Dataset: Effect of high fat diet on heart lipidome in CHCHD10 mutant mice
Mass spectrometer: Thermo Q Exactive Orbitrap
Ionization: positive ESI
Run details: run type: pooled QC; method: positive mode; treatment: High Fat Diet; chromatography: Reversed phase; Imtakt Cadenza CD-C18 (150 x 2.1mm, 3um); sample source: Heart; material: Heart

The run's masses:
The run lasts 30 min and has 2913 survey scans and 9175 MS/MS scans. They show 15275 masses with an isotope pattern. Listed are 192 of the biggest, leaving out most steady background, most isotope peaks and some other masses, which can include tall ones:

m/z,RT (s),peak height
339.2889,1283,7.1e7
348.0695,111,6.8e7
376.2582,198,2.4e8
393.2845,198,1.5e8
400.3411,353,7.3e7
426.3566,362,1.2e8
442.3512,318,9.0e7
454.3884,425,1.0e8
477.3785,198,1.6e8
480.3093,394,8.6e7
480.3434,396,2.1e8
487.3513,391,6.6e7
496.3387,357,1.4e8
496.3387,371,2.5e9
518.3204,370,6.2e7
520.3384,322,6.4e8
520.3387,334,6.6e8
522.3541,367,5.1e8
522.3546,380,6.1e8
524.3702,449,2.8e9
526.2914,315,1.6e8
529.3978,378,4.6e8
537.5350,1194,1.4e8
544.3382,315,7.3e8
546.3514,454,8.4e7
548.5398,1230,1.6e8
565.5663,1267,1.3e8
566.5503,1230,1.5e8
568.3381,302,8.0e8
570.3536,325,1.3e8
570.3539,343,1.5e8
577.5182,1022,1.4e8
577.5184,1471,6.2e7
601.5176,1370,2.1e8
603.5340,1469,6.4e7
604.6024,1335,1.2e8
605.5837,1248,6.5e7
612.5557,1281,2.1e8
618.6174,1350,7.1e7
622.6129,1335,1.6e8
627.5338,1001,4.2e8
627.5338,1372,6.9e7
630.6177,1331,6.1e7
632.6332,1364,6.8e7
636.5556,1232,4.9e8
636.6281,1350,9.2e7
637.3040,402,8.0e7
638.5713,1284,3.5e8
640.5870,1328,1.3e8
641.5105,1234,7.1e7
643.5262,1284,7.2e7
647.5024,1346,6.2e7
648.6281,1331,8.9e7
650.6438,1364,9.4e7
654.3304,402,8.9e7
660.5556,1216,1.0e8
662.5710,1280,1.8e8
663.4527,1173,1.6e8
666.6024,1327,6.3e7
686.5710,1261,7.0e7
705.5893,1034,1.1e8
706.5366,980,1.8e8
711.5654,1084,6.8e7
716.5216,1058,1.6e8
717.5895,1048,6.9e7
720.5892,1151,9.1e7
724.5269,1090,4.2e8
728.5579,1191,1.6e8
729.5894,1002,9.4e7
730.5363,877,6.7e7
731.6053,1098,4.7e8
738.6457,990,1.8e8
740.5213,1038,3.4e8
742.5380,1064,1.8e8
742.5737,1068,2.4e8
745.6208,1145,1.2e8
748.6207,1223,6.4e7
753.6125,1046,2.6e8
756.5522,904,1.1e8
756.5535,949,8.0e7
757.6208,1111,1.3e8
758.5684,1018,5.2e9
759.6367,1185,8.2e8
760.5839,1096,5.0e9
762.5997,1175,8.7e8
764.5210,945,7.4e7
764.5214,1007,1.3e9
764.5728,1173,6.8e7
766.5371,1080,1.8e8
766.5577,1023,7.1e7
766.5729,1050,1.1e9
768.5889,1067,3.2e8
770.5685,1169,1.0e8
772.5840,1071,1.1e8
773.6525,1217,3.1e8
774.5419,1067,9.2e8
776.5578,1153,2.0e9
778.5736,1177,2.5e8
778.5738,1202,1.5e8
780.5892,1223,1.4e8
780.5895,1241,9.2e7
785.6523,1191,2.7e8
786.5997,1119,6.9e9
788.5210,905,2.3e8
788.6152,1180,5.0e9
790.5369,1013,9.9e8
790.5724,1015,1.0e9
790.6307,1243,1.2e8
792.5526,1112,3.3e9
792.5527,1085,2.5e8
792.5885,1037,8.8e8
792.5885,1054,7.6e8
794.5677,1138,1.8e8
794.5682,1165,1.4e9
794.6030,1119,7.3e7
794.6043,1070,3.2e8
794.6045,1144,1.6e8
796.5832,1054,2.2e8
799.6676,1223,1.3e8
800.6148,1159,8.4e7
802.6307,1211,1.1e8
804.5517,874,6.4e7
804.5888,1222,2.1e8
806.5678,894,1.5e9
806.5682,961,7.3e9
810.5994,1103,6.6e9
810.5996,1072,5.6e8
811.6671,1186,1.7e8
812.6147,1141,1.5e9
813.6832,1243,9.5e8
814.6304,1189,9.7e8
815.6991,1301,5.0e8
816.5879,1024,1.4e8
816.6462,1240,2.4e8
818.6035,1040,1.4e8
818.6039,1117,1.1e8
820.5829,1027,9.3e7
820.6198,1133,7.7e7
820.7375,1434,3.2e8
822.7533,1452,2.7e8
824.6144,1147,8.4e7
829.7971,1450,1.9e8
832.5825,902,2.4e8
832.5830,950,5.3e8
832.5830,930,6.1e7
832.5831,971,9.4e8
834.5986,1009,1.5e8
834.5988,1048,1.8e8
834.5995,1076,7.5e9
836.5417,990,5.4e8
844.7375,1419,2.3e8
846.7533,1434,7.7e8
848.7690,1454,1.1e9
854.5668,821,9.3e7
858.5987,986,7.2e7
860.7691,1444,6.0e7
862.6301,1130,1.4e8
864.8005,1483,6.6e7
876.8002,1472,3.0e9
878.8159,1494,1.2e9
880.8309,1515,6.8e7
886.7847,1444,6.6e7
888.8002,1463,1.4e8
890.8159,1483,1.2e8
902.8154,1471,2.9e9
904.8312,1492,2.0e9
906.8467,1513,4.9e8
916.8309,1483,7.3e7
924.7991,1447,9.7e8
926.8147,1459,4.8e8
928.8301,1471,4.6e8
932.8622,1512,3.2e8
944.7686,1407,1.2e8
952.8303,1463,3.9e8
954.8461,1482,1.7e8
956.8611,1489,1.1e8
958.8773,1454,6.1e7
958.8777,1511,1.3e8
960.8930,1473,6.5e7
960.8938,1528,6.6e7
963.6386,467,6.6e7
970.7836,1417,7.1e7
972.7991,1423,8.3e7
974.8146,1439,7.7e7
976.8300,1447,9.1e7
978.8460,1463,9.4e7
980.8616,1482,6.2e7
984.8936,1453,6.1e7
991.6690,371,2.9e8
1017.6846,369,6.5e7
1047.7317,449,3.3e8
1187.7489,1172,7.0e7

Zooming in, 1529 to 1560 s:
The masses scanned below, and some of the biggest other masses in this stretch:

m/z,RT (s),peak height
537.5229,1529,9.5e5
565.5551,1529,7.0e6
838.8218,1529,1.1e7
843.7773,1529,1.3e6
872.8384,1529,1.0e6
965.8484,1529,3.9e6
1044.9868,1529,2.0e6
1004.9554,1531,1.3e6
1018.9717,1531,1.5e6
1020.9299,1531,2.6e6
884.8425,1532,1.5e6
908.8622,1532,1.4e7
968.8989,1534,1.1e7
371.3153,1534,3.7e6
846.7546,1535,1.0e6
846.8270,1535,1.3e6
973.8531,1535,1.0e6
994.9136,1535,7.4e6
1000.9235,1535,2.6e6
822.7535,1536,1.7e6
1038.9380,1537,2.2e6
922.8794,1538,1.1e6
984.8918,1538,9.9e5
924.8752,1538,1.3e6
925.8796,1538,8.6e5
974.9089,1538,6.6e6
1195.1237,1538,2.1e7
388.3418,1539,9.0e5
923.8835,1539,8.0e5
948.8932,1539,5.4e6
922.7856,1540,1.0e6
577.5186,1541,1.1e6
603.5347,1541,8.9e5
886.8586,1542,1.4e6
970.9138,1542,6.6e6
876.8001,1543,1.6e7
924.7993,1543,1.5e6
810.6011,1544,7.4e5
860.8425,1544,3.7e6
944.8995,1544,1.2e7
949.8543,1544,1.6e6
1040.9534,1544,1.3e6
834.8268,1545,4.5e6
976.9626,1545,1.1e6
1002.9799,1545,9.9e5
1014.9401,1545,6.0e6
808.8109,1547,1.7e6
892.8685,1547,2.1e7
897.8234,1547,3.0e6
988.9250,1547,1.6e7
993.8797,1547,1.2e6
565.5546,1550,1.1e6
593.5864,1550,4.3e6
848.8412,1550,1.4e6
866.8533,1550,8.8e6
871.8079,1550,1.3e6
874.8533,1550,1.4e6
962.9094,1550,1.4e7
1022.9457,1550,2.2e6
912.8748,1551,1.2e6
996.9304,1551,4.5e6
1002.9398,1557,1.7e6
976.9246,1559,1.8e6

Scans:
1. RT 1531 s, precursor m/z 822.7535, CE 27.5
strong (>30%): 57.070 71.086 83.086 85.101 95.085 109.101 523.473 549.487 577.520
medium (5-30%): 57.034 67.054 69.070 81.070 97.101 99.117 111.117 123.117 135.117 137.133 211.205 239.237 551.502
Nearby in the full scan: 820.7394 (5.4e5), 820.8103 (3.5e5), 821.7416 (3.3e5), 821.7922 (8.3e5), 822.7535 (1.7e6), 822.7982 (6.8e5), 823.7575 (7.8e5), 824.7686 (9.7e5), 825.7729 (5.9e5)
Fragment formulas: 549.487 C35H65O4+, 85.101 C6H13+, 71.086 C5H11+, 57.070 C4H9+. [M+NH4]+ of TG 48:1, C51H96O6 (rule-based lipid annotation).

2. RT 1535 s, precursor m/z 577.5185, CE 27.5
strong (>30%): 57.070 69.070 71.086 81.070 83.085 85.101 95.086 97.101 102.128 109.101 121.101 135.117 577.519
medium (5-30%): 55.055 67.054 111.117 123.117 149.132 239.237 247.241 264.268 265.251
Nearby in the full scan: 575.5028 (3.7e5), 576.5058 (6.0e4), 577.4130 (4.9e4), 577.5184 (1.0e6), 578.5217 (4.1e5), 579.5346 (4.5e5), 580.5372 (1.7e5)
The ion is C37H69O4+. Likely class: Glycerolipids.

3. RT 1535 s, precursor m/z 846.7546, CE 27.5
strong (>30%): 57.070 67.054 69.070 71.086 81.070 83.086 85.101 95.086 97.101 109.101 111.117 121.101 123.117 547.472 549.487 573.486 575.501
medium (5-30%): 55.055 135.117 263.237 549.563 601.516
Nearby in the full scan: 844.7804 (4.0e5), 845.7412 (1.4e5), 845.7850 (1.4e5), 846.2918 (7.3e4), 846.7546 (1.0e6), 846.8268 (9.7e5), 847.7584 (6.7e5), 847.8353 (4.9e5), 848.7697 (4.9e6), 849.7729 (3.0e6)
Assigned product ions: 97.101 C7H13+, 95.086 C7H11+, 83.086 C6H11+. Likely formula C53H96O6 ([M+NH4]+, ion C53H100NO6+).

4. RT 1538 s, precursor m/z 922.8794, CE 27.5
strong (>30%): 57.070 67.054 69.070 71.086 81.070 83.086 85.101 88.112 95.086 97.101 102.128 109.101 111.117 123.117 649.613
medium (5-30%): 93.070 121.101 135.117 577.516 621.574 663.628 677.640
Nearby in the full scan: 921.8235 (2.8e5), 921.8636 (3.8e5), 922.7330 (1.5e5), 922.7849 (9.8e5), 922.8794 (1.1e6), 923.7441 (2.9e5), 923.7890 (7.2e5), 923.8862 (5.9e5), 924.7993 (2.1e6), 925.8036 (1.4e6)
The ion is C58H116NO6+.

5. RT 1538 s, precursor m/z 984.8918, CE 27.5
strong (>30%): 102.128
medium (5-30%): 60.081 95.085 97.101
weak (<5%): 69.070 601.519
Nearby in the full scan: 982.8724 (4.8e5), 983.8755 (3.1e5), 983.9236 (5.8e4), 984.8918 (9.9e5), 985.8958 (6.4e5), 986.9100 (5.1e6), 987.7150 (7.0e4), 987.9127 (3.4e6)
The ion is C63H118NO6+.

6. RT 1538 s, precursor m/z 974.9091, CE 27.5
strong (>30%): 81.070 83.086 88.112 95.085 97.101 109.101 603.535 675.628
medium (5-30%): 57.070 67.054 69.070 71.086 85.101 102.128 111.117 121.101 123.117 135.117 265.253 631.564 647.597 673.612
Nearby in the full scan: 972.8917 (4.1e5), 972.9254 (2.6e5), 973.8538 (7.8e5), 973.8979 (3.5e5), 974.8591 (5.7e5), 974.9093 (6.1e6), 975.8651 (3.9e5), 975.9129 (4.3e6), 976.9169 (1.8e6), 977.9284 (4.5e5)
The ion is C62H120NO6+.

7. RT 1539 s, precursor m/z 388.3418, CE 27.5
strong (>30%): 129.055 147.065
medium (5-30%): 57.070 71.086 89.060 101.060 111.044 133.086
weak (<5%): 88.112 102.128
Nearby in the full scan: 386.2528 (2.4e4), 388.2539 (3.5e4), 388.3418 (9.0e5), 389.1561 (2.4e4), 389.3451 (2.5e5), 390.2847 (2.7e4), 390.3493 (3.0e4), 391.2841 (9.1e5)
The ion is C22H46NO4+.

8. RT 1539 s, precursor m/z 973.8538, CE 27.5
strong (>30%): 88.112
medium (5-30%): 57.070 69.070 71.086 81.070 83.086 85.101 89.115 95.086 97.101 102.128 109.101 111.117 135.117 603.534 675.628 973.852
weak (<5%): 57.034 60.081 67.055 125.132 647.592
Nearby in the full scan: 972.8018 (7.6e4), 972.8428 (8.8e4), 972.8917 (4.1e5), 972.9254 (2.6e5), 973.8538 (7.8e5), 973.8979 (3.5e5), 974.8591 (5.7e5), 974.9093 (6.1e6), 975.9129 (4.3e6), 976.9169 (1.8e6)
Ion formula probably C63H114NaO5+. Another ion of the same compound would help confirm this.

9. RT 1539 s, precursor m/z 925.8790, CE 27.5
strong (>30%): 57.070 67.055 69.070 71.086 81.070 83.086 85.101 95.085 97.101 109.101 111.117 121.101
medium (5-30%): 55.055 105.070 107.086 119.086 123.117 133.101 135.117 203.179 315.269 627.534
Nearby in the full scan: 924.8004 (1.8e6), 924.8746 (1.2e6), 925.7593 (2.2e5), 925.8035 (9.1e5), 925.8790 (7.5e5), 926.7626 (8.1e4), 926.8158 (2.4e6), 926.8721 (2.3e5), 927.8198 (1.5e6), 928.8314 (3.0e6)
By mass alone: 97.101 C7H13+, 95.085 C7H11+, 83.086 C6H11+, 71.086 C5H11+, 57.070 C4H9+. The spectrum may be mixed.

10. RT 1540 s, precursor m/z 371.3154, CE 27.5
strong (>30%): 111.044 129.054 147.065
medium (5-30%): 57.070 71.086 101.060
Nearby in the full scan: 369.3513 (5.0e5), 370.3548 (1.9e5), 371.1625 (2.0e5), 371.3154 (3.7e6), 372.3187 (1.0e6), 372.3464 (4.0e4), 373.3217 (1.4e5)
[M+H]+ of Di(2-ethylhexyl) adipate (C22H42O4); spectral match. CCCCC(CC)COC(=O)CCCCC(=O)OCC(CC)CCCC

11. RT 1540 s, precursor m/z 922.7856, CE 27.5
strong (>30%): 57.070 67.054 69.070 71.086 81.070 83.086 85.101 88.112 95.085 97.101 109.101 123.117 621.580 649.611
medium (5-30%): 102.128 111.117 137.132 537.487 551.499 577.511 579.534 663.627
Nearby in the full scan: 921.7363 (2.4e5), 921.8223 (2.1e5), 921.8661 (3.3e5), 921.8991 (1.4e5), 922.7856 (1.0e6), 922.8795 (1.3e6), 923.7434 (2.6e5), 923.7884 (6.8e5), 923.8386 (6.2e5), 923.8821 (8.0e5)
The ion is C59H104NO6+.

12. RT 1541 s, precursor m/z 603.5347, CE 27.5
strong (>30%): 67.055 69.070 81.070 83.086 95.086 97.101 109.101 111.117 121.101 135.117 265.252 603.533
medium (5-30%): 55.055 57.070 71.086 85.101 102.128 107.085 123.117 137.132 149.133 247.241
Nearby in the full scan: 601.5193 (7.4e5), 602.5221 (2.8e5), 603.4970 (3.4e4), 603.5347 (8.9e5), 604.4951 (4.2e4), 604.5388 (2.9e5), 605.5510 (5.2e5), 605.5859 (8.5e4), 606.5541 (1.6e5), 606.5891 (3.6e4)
Assigned product ions: 109.101 C8H13+, 95.086 C7H11+, 83.086 C6H11+, 81.070 C6H9+. Ion formula probably C39H71O4+.

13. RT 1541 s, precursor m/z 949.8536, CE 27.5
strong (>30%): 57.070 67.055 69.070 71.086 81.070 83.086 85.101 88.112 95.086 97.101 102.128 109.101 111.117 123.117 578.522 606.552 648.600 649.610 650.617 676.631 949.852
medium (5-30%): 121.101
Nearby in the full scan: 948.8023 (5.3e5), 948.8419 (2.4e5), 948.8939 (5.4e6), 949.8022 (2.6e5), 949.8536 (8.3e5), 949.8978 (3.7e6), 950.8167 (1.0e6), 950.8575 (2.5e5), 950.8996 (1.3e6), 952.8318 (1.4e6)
Ion formula probably C61H114NaO5+. The spectrum may be mixed.

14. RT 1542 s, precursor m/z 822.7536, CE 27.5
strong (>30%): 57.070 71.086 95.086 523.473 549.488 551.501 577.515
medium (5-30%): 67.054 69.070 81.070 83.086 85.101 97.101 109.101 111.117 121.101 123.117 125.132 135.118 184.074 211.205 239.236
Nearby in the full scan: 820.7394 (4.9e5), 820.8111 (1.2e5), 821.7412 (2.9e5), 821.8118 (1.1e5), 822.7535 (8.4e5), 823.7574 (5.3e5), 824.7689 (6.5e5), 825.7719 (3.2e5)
triacylglycerol; TG 48:1; C51H96O6; [M+NH4]+. Sum composition; the individual chains are not resolved.

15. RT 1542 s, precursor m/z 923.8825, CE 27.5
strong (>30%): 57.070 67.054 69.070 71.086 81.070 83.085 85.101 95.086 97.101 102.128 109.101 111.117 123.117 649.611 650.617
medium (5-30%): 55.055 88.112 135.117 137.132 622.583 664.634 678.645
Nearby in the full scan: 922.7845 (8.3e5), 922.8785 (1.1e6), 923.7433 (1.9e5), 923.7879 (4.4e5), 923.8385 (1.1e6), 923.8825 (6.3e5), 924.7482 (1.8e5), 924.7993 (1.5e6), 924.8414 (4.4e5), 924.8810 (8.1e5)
Ion formula probably C58H116NO6+. Likely class: Glycerolipids. The selected precursor is its M+1 isotope peak. The spectrum may be mixed.

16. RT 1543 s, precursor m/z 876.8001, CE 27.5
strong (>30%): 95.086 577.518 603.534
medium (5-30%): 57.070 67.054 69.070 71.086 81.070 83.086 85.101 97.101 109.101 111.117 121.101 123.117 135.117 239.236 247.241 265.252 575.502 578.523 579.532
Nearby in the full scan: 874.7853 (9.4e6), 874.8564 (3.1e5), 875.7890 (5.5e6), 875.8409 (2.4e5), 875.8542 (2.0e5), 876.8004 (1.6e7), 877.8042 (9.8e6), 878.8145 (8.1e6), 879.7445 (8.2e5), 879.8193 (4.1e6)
triacylglycerol; TG 52:2; C55H102O6; [M+NH4]+. Only the total of carbons and double bonds is known.

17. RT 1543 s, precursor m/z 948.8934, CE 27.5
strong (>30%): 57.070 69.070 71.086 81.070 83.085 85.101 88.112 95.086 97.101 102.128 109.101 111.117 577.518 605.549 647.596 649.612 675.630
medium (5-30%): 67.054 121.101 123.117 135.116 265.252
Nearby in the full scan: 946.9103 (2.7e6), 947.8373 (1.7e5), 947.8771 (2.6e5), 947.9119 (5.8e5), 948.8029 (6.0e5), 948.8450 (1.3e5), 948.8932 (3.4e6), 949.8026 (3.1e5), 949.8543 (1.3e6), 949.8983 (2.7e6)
The ion is C60H118NO6+.

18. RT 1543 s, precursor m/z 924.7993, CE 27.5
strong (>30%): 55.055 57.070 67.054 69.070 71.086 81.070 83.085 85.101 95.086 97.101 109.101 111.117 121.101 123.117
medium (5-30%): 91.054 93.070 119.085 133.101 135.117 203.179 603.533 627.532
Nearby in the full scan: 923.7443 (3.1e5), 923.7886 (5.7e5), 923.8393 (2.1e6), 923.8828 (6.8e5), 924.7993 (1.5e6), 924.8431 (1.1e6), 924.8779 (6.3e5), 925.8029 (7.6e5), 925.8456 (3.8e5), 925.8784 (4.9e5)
Ion formula probably C59H106NO6+.

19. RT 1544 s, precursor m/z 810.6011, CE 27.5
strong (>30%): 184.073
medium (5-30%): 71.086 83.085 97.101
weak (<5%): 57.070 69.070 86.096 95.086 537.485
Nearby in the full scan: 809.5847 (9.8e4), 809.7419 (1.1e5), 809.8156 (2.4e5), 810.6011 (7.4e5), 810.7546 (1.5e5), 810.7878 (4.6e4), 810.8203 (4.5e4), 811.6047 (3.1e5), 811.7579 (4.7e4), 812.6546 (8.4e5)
Fragment formulas: 97.101 C7H13+, 83.085 C6H11+, 71.086 C5H11+. Lipid: PC 38:4 (C46H84NO8P, [M+H]+).

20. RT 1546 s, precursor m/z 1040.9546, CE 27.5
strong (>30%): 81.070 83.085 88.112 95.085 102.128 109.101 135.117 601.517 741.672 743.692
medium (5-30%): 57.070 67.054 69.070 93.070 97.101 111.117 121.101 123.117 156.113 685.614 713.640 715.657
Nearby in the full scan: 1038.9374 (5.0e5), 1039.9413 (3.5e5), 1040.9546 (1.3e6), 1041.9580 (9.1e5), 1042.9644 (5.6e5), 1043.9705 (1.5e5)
The ion is C67H126NO6+.

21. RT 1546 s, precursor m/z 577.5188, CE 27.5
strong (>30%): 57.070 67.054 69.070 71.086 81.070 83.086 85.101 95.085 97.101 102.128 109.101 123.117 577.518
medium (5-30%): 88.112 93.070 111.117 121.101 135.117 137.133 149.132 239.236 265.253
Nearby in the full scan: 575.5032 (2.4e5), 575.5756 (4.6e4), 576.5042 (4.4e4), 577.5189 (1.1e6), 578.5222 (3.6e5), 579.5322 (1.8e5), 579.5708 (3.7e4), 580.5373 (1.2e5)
The ion is C37H69O4+.

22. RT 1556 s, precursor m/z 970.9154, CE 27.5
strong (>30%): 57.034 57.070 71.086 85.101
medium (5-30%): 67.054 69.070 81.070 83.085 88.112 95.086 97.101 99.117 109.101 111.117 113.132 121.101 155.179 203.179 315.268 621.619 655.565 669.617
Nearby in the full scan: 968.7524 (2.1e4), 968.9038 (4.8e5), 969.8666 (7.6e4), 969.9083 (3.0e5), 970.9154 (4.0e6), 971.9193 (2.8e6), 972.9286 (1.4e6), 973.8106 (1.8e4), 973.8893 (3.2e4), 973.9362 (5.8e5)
The ion is C63H120NO5+. Another ion of the same compound would help confirm this.

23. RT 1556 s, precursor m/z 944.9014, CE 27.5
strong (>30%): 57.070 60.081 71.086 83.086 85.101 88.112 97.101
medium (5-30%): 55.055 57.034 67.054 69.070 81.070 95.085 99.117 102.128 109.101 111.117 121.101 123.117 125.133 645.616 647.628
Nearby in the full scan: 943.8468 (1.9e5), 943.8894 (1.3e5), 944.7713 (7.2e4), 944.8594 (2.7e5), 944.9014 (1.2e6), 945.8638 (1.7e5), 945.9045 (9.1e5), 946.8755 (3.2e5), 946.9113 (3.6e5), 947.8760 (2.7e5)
Ion formula probably C61H118NO5+. Another ion of the same compound would help confirm this.

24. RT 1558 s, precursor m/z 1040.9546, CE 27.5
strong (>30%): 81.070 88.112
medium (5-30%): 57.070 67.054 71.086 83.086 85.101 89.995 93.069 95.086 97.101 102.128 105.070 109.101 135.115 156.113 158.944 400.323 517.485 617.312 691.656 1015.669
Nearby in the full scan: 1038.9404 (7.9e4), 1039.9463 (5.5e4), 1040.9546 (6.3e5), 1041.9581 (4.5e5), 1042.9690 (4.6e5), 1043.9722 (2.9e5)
The ion is C67H126NO6+.

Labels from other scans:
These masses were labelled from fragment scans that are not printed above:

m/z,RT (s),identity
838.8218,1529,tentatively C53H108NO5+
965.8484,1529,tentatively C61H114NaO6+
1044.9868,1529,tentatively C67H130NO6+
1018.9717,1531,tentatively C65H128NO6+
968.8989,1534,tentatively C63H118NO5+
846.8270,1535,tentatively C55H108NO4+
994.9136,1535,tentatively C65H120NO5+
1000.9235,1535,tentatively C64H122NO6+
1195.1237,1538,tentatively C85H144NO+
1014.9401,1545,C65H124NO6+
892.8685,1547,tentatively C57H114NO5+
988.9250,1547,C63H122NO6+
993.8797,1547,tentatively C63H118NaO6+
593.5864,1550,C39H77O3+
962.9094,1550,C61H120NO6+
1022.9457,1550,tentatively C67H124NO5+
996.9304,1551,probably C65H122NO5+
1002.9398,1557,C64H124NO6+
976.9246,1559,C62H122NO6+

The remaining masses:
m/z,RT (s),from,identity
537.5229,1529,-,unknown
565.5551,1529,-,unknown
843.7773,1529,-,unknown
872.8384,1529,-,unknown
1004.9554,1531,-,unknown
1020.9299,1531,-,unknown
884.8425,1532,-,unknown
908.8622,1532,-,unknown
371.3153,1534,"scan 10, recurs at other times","putatively Di(2-ethylhexyl) adipate, C22H42O4 [M+H]+, usually a lab contaminant (perhaps background, or a peak's tail)"
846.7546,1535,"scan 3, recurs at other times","probably C53H96O6 [M+NH4]+ (perhaps background, or a peak's tail)"
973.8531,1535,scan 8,tentatively C63H114NaO5+
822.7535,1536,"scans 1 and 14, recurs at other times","TG 48:1, C51H96O6 [M+NH4]+ (perhaps background, or a peak's tail)"
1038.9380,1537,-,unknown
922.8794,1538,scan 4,C58H116NO6+
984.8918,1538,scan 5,C63H118NO6+
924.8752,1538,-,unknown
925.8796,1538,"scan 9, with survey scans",probably an isotope peak of 923.8835
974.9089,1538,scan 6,C62H120NO6+
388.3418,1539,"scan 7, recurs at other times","C22H46NO4+ (perhaps background, or a peak's tail)"
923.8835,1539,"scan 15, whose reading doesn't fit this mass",unknown
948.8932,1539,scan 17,C60H118NO6+
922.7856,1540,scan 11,C59H104NO6+
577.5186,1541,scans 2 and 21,C37H69O4+
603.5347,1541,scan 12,tentatively C39H71O4+
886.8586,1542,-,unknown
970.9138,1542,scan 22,probably C63H120NO5+
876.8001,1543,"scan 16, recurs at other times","TG 52:2, C55H102O6 [M+NH4]+ (perhaps background, or a peak's tail)"
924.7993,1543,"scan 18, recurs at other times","tentatively C59H106NO6+ (perhaps background, or a peak's tail)"
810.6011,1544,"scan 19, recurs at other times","PC 38:4, C46H84NO8P [M+H]+ (perhaps background, or a peak's tail)"
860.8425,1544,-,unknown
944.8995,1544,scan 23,tentatively C61H118NO5+
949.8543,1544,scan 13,tentatively C61H114NaO5+ (the spectrum may be mixed)
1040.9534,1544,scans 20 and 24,C67H126NO6+
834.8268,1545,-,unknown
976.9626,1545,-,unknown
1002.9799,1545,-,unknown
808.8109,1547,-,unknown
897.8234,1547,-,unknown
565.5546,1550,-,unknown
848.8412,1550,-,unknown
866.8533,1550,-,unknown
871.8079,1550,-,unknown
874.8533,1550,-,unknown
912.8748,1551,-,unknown